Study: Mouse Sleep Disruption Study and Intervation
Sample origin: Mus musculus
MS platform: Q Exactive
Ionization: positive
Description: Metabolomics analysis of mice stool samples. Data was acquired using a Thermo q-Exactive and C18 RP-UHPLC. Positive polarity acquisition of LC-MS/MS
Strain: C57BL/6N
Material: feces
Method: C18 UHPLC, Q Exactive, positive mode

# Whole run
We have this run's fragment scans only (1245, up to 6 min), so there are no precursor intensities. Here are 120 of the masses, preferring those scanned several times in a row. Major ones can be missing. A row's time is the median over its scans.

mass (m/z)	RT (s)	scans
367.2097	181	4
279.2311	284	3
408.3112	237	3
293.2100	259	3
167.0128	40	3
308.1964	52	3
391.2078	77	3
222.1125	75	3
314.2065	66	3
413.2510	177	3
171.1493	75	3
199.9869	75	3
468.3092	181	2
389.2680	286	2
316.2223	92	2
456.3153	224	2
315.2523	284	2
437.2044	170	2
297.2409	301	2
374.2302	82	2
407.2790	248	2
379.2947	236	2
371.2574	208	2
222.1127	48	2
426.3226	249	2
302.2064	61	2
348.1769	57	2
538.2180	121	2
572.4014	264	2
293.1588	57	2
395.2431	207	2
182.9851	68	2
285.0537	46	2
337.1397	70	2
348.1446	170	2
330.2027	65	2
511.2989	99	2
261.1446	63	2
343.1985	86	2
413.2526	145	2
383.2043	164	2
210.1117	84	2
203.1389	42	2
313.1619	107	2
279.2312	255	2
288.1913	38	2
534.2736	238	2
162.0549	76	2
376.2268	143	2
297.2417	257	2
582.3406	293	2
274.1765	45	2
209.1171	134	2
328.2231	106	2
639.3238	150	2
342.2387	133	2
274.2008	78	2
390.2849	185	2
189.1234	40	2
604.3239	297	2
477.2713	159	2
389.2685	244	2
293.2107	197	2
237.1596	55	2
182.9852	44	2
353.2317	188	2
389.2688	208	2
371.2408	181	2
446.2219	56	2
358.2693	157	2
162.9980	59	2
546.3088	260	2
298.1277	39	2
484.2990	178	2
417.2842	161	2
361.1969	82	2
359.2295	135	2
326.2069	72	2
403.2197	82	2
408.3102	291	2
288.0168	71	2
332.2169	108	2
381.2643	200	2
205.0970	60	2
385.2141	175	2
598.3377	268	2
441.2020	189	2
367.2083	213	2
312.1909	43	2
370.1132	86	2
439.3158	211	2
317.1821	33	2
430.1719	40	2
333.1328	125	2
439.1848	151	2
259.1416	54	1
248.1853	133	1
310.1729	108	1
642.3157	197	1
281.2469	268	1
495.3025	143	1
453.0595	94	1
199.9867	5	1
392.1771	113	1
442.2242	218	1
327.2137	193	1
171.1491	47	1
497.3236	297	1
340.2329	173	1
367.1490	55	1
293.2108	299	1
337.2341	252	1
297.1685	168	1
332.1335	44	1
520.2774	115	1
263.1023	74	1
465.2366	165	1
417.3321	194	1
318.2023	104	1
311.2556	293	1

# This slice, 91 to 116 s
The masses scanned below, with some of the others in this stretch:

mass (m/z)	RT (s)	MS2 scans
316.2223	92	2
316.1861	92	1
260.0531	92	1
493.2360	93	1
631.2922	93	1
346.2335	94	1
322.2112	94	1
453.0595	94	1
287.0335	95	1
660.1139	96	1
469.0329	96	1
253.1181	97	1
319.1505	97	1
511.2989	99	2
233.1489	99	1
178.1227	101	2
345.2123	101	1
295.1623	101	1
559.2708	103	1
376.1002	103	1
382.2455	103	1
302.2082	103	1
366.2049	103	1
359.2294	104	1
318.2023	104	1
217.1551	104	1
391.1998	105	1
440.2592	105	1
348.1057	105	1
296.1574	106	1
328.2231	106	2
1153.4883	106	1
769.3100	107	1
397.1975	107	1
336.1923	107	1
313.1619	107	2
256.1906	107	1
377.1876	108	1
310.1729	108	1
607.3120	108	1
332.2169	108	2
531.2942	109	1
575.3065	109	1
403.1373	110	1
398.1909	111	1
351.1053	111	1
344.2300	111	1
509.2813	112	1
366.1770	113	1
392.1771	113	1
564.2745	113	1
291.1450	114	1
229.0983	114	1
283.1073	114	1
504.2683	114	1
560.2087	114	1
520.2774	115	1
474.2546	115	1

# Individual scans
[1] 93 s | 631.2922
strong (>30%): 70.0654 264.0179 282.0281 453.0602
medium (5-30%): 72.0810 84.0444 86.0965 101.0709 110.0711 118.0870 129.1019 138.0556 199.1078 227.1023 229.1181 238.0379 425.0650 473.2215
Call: By mass alone: 138.0556 C7H8NO2+, 118.0870 C5H12NO2+, 101.0709 C4H9N2O+, 86.0965 C5H12N+, 84.0444 C4H6NO+, 72.0810 C4H10N+, 70.0654 C4H8N+.

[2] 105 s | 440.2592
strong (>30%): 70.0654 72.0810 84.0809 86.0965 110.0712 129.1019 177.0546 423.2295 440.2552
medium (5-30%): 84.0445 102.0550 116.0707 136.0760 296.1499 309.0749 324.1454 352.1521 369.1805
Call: By mass alone: 136.0760 C8H10NO+, 116.0707 C5H10NO2+, 102.0550 C4H8NO2+, 86.0965 C5H12N+, 84.0809 C5H10N+, 84.0445 C4H6NO+, 72.0810 C4H10N+, 70.0654 C4H8N+. Tentative formulas, best first: C22H38N3O4S+, score 0.21.

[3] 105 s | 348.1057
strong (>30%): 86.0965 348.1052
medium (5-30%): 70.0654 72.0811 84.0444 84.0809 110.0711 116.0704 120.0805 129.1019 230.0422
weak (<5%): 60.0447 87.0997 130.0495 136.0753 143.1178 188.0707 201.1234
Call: By mass alone: 130.0495 C5H8NO3+, 120.0805 C8H10N+, 116.0704 C5H10NO2+, 86.0965 C5H12N+, 84.0809 C5H10N+, 84.0444 C4H6NO+, 72.0811 C4H10N+, 70.0654 C4H8N+, 60.0447 C2H6NO+.

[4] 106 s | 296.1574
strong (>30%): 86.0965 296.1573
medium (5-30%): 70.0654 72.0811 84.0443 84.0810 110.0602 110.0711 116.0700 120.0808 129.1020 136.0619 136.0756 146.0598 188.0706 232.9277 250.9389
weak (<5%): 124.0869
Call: Ion C12H23N3NaO4+, likely [M+Na]+ of C12H23N3O4; structure open. Likely class: Carboxylic acids and derivatives. This ion alone may not settle the call.
Peak assignments: 70.0654 C4H8N+; 72.0811 C4H10N+; 84.0443 C4H6NO+; 84.0810 C5H10N+; 86.0965 C5H12N+; 110.0602 C6H8NO+; 110.0711 C5H8N3+; 116.0700 C5H10NO2+; 120.0808 C8H10N+; 124.0869 C6H10N3+; 129.1020 C6H13N2O+; 136.0756 C8H10NO+; 146.0598 C9H8NO+; 296.1573 C12H23N3NaO4+ (precursor)

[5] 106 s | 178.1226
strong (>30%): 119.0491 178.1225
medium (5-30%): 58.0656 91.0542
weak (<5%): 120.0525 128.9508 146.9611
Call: [M]+ of C11H16NO, probably trimethyl(phenacyl)azanium, C[N+](C)(C)CC(=O)c1ccccc1.
Chance of each structure for C11H16NO [M]+: 0.76 trimethyl(phenacyl)azanium, C[N+](C)(C)CC(=O)c1ccccc1; 0.24 not listed
Peak assignments: 58.0656 C3H8N+ dimethyliminium; 91.0542 C7H7+ loss of C4H9NO; 119.0491 C8H7O+ (piece *CC(=O)c1ccccc1); 178.1225 C11H16NO+ (precursor)

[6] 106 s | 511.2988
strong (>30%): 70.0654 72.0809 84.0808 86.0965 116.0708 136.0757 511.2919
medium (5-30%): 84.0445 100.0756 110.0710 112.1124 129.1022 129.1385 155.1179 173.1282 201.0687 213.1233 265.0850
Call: By mass alone: 129.1385 C7H17N2+, 116.0708 C5H10NO2+, 112.1124 C7H14N+, 110.0710 C5H8N3+, 86.0965 C5H12N+, 84.0808 C5H10N+, 84.0445 C4H6NO+, 72.0809 C4H10N+, 70.0654 C4H8N+.

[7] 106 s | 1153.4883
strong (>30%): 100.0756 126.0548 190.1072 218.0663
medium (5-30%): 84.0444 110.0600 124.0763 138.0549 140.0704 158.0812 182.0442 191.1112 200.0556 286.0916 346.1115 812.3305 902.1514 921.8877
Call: By mass alone: 124.0763 C7H10NO+, 84.0444 C4H6NO+.

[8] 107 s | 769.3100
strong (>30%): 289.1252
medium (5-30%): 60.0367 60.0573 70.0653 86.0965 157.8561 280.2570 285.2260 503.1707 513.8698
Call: By mass alone: 86.0965 C5H12N+, 70.0653 C4H8N+.

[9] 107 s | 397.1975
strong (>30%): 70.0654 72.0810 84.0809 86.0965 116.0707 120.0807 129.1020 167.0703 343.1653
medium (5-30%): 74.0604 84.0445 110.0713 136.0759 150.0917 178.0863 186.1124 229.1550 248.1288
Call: Ion C19H29N2O7+, likely [M+H]+ of C19H28N2O7; structure open.
Peak assignments: 70.0654 C4H8N+; 72.0810 C4H10N+; 74.0604 C3H8NO+; 84.0445 C4H6NO+; 84.0809 C5H10N+; 86.0965 C5H12N+; 116.0707 C5H10NO2+; 120.0807 C8H10N+; 129.1020 C6H13N2O+; 136.0759 C8H10NO+; 150.0917 C9H12NO+; 167.0703 C9H11O3+; 178.0863 C10H12NO2+; 186.1124 C9H16NO3+; 229.1550 C11H21N2O3+; 248.1288 C14H18NO3+; 343.1653 C19H23N2O4+ loss of 3 H2O

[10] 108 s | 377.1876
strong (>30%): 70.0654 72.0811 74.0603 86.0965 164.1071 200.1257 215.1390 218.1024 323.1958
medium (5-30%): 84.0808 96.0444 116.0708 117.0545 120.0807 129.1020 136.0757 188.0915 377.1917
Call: Ion formula probably C15H29N4O5S+. This scan alone may not settle the call.
Peak assignments: 70.0654 C4H8N+; 72.0811 C4H10N+; 74.0603 C3H8NO+; 84.0808 C5H10N+; 86.0965 C5H12N+; 96.0444 C5H6NO+; 116.0708 C5H10NO2+; 117.0545 C5H9O3+; 120.0807 C8H10N+; 129.1020 C6H13N2O+; 136.0757 C8H10NO+; 164.1071 C10H14NO+; 188.0915 C8H14NO4+; 215.1390 C10H19N2O3+; 218.1024 C9H16NO5+

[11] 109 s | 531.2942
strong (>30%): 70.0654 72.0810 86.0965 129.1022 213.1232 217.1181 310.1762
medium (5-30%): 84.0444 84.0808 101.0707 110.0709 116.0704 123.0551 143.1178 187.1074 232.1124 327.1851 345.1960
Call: Ion formula probably C23H43N6O6S+. This ion alone may not settle the call.
Peak assignments: 70.0654 C4H8N+; 72.0810 C4H10N+; 84.0444 C4H6NO+; 84.0808 C5H10N+; 86.0965 C5H12N+; 101.0707 C4H9N2O+; 110.0709 C5H8N3+; 116.0704 C5H10NO2+; 123.0551 C6H7N2O+; 129.1022 C6H13N2O+; 143.1178 C7H15N2O+; 187.1074 C8H15N2O3+; 213.1232 C10H17N2O3+; 217.1181 C9H17N2O4+; 310.1762 C15H24N3O4+; 345.1960 C15H29N4O3S+

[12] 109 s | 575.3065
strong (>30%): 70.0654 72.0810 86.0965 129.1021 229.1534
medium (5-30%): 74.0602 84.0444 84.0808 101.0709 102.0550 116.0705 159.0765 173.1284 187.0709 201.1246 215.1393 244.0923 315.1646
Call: Ion C24H43N6O10+, likely [M+H]+ of C24H42N6O10; structure open. This scan alone may not settle the call.
Peak assignments: 70.0654 C4H8N+; 72.0810 C4H10N+; 74.0602 C3H8NO+; 84.0444 C4H6NO+; 84.0808 C5H10N+; 86.0965 C5H12N+; 101.0709 C4H9N2O+; 102.0550 C4H8NO2+; 116.0705 C5H10NO2+; 129.1021 C6H13N2O+; 159.0765 C6H11N2O3+; 173.1284 C8H17N2O2+; 187.0709 C7H11N2O4+; 201.1246 C9H17N2O3+; 215.1393 C10H19N2O3+; 244.0923 C9H14N3O5+

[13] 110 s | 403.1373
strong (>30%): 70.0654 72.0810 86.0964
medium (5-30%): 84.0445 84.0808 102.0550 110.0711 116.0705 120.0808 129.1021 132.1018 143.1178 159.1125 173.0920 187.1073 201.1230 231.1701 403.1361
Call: By mass alone: 120.0808 C8H10N+, 116.0705 C5H10NO2+, 102.0550 C4H8NO2+, 86.0964 C5H12N+, 84.0808 C5H10N+, 84.0445 C4H6NO+, 72.0810 C4H10N+, 70.0654 C4H8N+.

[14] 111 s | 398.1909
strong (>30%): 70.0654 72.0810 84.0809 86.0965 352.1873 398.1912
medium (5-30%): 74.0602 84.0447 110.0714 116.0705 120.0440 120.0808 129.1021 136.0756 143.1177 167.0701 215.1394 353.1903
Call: Ion formula probably C18H28N3O7+.
Peak assignments: 70.0654 C4H8N+; 72.0810 C4H10N+; 74.0602 C3H8NO+; 84.0447 C4H6NO+; 84.0809 C5H10N+; 86.0965 C5H12N+; 110.0714 C5H8N3+; 116.0705 C5H10NO2+; 120.0440 C7H6NO+; 120.0808 C8H10N+; 129.1021 C6H13N2O+; 136.0756 C8H10NO+; 143.1177 C7H15N2O+; 167.0701 C9H11O3+; 215.1394 C10H19N2O3+; 352.1873 C17H26N3O5+ loss of CH2O2; 398.1912 C18H28N3O7+ (precursor)

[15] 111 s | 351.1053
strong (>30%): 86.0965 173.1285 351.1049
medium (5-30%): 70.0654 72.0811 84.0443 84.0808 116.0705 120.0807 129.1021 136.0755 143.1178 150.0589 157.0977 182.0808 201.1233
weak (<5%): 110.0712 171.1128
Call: By mass alone: 120.0807 C8H10N+, 116.0705 C5H10NO2+, 86.0965 C5H12N+, 84.0808 C5H10N+, 84.0443 C4H6NO+, 72.0811 C4H10N+, 70.0654 C4H8N+. Tentative formulas, best first: C11H20N4O7P+, score 0.09.

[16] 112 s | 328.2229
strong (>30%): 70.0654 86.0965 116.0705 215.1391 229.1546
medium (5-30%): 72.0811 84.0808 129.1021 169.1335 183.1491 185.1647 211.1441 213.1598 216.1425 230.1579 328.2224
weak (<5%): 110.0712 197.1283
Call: Ion C16H30N3O4+, likely [M+H]+ of C16H29N3O4; structure open.
Chance of each structure for C16H29N3O4 [M+H]+: 0.28 Ile-Pro-Val, CCC(C)C(N)C(=O)N1CCCC1C(=O)NC(C(=O)O)C(C)C; 0.10 Leu-Pro-Val, CC(C)CC(N)C(=O)N1CCCC1C(=O)NC(C(=O)O)C(C)C; 0.03 CCC(C)C(NC(=O)C1CCCN1C(=O)C(N)C(C)C)C(=O)O; 0.59 not listed
Peak assignments: 70.0654 C4H8N+; 72.0811 C4H10N+; 84.0808 C5H10N+; 86.0965 C5H12N+; 110.0712 C5H8N3+; 116.0705 C5H10NO2+; 129.1021 C6H13N2O+; 169.1335 C9H17N2O+; 183.1491 C10H19N2O+; 185.1647 C10H21N2O+; 197.1283 C10H17N2O2+; 211.1441 C11H19N2O2+; 213.1598 C11H21N2O2+; 215.1391 C10H19N2O3+; 229.1546 C11H21N2O3+ loss of C5H9NO; 328.2224 C16H30N3O4+ (precursor)

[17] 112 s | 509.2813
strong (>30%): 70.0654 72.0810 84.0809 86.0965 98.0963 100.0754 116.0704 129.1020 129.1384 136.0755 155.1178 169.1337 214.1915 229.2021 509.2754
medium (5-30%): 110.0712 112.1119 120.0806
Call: By mass alone: 129.1384 C7H17N2+, 120.0806 C8H10N+, 116.0704 C5H10NO2+, 112.1119 C7H14N+, 98.0963 C6H12N+, 86.0965 C5H12N+, 84.0809 C5H10N+, 72.0810 C4H10N+, 70.0654 C4H8N+.

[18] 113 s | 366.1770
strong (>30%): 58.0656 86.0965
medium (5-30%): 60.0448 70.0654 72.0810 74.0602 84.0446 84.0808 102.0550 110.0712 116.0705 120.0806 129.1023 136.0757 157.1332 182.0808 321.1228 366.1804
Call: By mass alone: 120.0806 C8H10N+, 116.0705 C5H10NO2+, 102.0550 C4H8NO2+, 86.0965 C5H12N+, 84.0808 C5H10N+, 84.0446 C4H6NO+, 74.0602 C3H8NO+, 72.0810 C4H10N+, 70.0654 C4H8N+, 60.0448 C2H6NO+, 58.0656 C3H8N+.

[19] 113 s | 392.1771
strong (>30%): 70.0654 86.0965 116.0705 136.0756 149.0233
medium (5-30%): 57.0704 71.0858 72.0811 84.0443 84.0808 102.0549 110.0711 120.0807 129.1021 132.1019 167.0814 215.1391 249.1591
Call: By mass alone: 120.0807 C8H10N+, 116.0705 C5H10NO2+, 102.0549 C4H8NO2+, 86.0965 C5H12N+, 84.0808 C5H10N+, 84.0443 C4H6NO+, 72.0811 C4H10N+, 71.0858 C5H11+, 70.0654 C4H8N+, 57.0704 C4H9+.

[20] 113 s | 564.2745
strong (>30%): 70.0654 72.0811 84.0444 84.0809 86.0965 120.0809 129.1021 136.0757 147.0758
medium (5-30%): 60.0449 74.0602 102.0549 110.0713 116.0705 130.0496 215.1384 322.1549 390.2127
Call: By mass alone: 147.0758 C5H11N2O3+, 130.0496 C5H8NO3+, 120.0809 C8H10N+, 116.0705 C5H10NO2+, 102.0549 C4H8NO2+, 86.0965 C5H12N+, 84.0809 C5H10N+, 84.0444 C4H6NO+, 74.0602 C3H8NO+, 72.0811 C4H10N+, 70.0654 C4H8N+, 60.0449 C2H6NO+. Tentative formulas, best first: C24H42N3O12+, score 0.09.

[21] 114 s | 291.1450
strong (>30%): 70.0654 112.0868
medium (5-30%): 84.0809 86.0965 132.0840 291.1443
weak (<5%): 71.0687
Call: Tentative formulas, best first: C14H19N4O3+, score 0.74. Top candidate: [M+H]+ of C14H18N4O3. Under C14H19N4O3+: peaks explained: 112.0868 C5H10N3+, 86.0965 C5H12N+, 84.0809 C5H10N+, 70.0654 C4H8N+.

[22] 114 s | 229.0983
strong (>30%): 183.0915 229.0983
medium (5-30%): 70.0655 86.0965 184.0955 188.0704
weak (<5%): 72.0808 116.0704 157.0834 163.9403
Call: Ion formula probably C13H13N2O2+.
Chance of each structure for C13H12N2O2 [M+H]+: 0.32 CC1=NC(C(=O)O)Cc2c1[nH]c1ccccc21; 0.68 not listed
Peak assignments: 70.0655 C4H8N+; 183.0915 C12H11N2+ loss of CH2O2; 188.0704 C11H10NO2+ loss of C2H3N; 229.0983 C13H13N2O2+ (precursor)

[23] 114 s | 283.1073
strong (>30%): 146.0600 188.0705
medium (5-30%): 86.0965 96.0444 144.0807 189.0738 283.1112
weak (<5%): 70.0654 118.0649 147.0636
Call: The ion is C16H15N2O3+. This scan alone may not settle the call.
Chance of each structure for C16H15N2O3 [M]+: 0.18 O=C(O)C(Cc1c[nH]c2ccccc12)[n+]1cccc(O)c1 (in silico); 0.82 not listed
Peak assignments: 70.0654 C4H8N+; 96.0444 C5H6NO+; 118.0649 C8H8N+; 144.0807 C10H10N+; 146.0600 C9H8NO+; 188.0705 C11H10NO2+ loss of C5H5NO

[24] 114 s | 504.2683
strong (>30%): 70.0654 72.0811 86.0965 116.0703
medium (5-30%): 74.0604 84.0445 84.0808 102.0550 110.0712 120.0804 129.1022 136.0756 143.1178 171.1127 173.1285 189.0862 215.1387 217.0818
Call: Ion formula probably C21H38N5O9+.
Peak assignments: 70.0654 C4H8N+; 72.0811 C4H10N+; 74.0604 C3H8NO+; 84.0445 C4H6NO+; 84.0808 C5H10N+; 86.0965 C5H12N+; 102.0550 C4H8NO2+; 110.0712 C5H8N3+; 116.0703 C5H10NO2+; 120.0804 C8H10N+; 129.1022 C6H13N2O+; 136.0756 C8H10NO+; 143.1178 C7H15N2O+; 171.1127 C8H15N2O2+; 173.1285 C8H17N2O2+; 189.0862 C7H13N2O4+; 215.1387 C10H19N2O3+; 217.0818 C8H13N2O5+

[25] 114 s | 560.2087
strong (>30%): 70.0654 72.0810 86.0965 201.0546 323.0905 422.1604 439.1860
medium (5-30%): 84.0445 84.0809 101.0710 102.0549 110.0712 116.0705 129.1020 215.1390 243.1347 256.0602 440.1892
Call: By mass alone: 116.0705 C5H10NO2+, 102.0549 C4H8NO2+, 101.0710 C4H9N2O+, 86.0965 C5H12N+, 84.0809 C5H10N+, 84.0445 C4H6NO+, 72.0810 C4H10N+, 70.0654 C4H8N+.

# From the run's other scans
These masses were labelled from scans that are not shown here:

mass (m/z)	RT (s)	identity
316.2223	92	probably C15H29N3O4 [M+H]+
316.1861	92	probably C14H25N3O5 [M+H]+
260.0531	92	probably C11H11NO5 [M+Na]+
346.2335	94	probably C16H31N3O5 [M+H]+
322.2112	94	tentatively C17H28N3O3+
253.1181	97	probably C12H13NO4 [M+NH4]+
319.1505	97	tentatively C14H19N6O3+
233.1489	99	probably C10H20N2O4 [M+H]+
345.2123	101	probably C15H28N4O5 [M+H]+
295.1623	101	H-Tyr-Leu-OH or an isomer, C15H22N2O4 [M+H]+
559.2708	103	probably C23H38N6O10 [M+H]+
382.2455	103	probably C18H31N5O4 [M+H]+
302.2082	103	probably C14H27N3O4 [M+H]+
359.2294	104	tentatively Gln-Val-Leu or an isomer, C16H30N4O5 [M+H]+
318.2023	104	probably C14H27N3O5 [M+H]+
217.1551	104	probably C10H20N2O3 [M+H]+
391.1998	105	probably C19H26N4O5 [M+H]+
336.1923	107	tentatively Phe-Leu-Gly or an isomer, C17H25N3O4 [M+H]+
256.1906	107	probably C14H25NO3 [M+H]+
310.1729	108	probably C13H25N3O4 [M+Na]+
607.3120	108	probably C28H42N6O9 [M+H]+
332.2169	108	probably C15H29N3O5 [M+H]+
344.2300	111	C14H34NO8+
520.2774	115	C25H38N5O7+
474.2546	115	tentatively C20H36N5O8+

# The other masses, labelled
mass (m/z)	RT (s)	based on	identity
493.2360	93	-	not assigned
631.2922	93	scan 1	not assigned
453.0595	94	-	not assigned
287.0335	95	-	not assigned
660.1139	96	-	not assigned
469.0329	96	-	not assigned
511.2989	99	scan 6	not assigned
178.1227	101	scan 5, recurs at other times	likely trimethyl(phenacyl)azanium, C11H16NO [M]+ (perhaps background, or a peak's tail)
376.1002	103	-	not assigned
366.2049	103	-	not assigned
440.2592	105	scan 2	not assigned
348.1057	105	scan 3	not assigned
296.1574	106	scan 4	probably C12H23N3O4 [M+Na]+
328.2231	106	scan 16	probably C16H29N3O4 [M+H]+
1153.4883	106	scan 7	not assigned
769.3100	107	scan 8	not assigned
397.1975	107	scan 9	probably C19H28N2O7 [M+H]+
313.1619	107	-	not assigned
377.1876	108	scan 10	tentatively C15H29N4O5S+
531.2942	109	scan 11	tentatively C23H43N6O6S+
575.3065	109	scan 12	probably C24H42N6O10 [M+H]+
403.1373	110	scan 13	not assigned
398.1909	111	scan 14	tentatively C18H28N3O7+
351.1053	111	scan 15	not assigned
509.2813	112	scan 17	not assigned
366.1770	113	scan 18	not assigned
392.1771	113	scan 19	not assigned
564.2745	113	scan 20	not assigned
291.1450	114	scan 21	not assigned
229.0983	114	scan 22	tentatively C13H13N2O2+
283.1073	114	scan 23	probably C16H15N2O3+
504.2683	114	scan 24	tentatively C21H38N5O9+
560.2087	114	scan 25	not assigned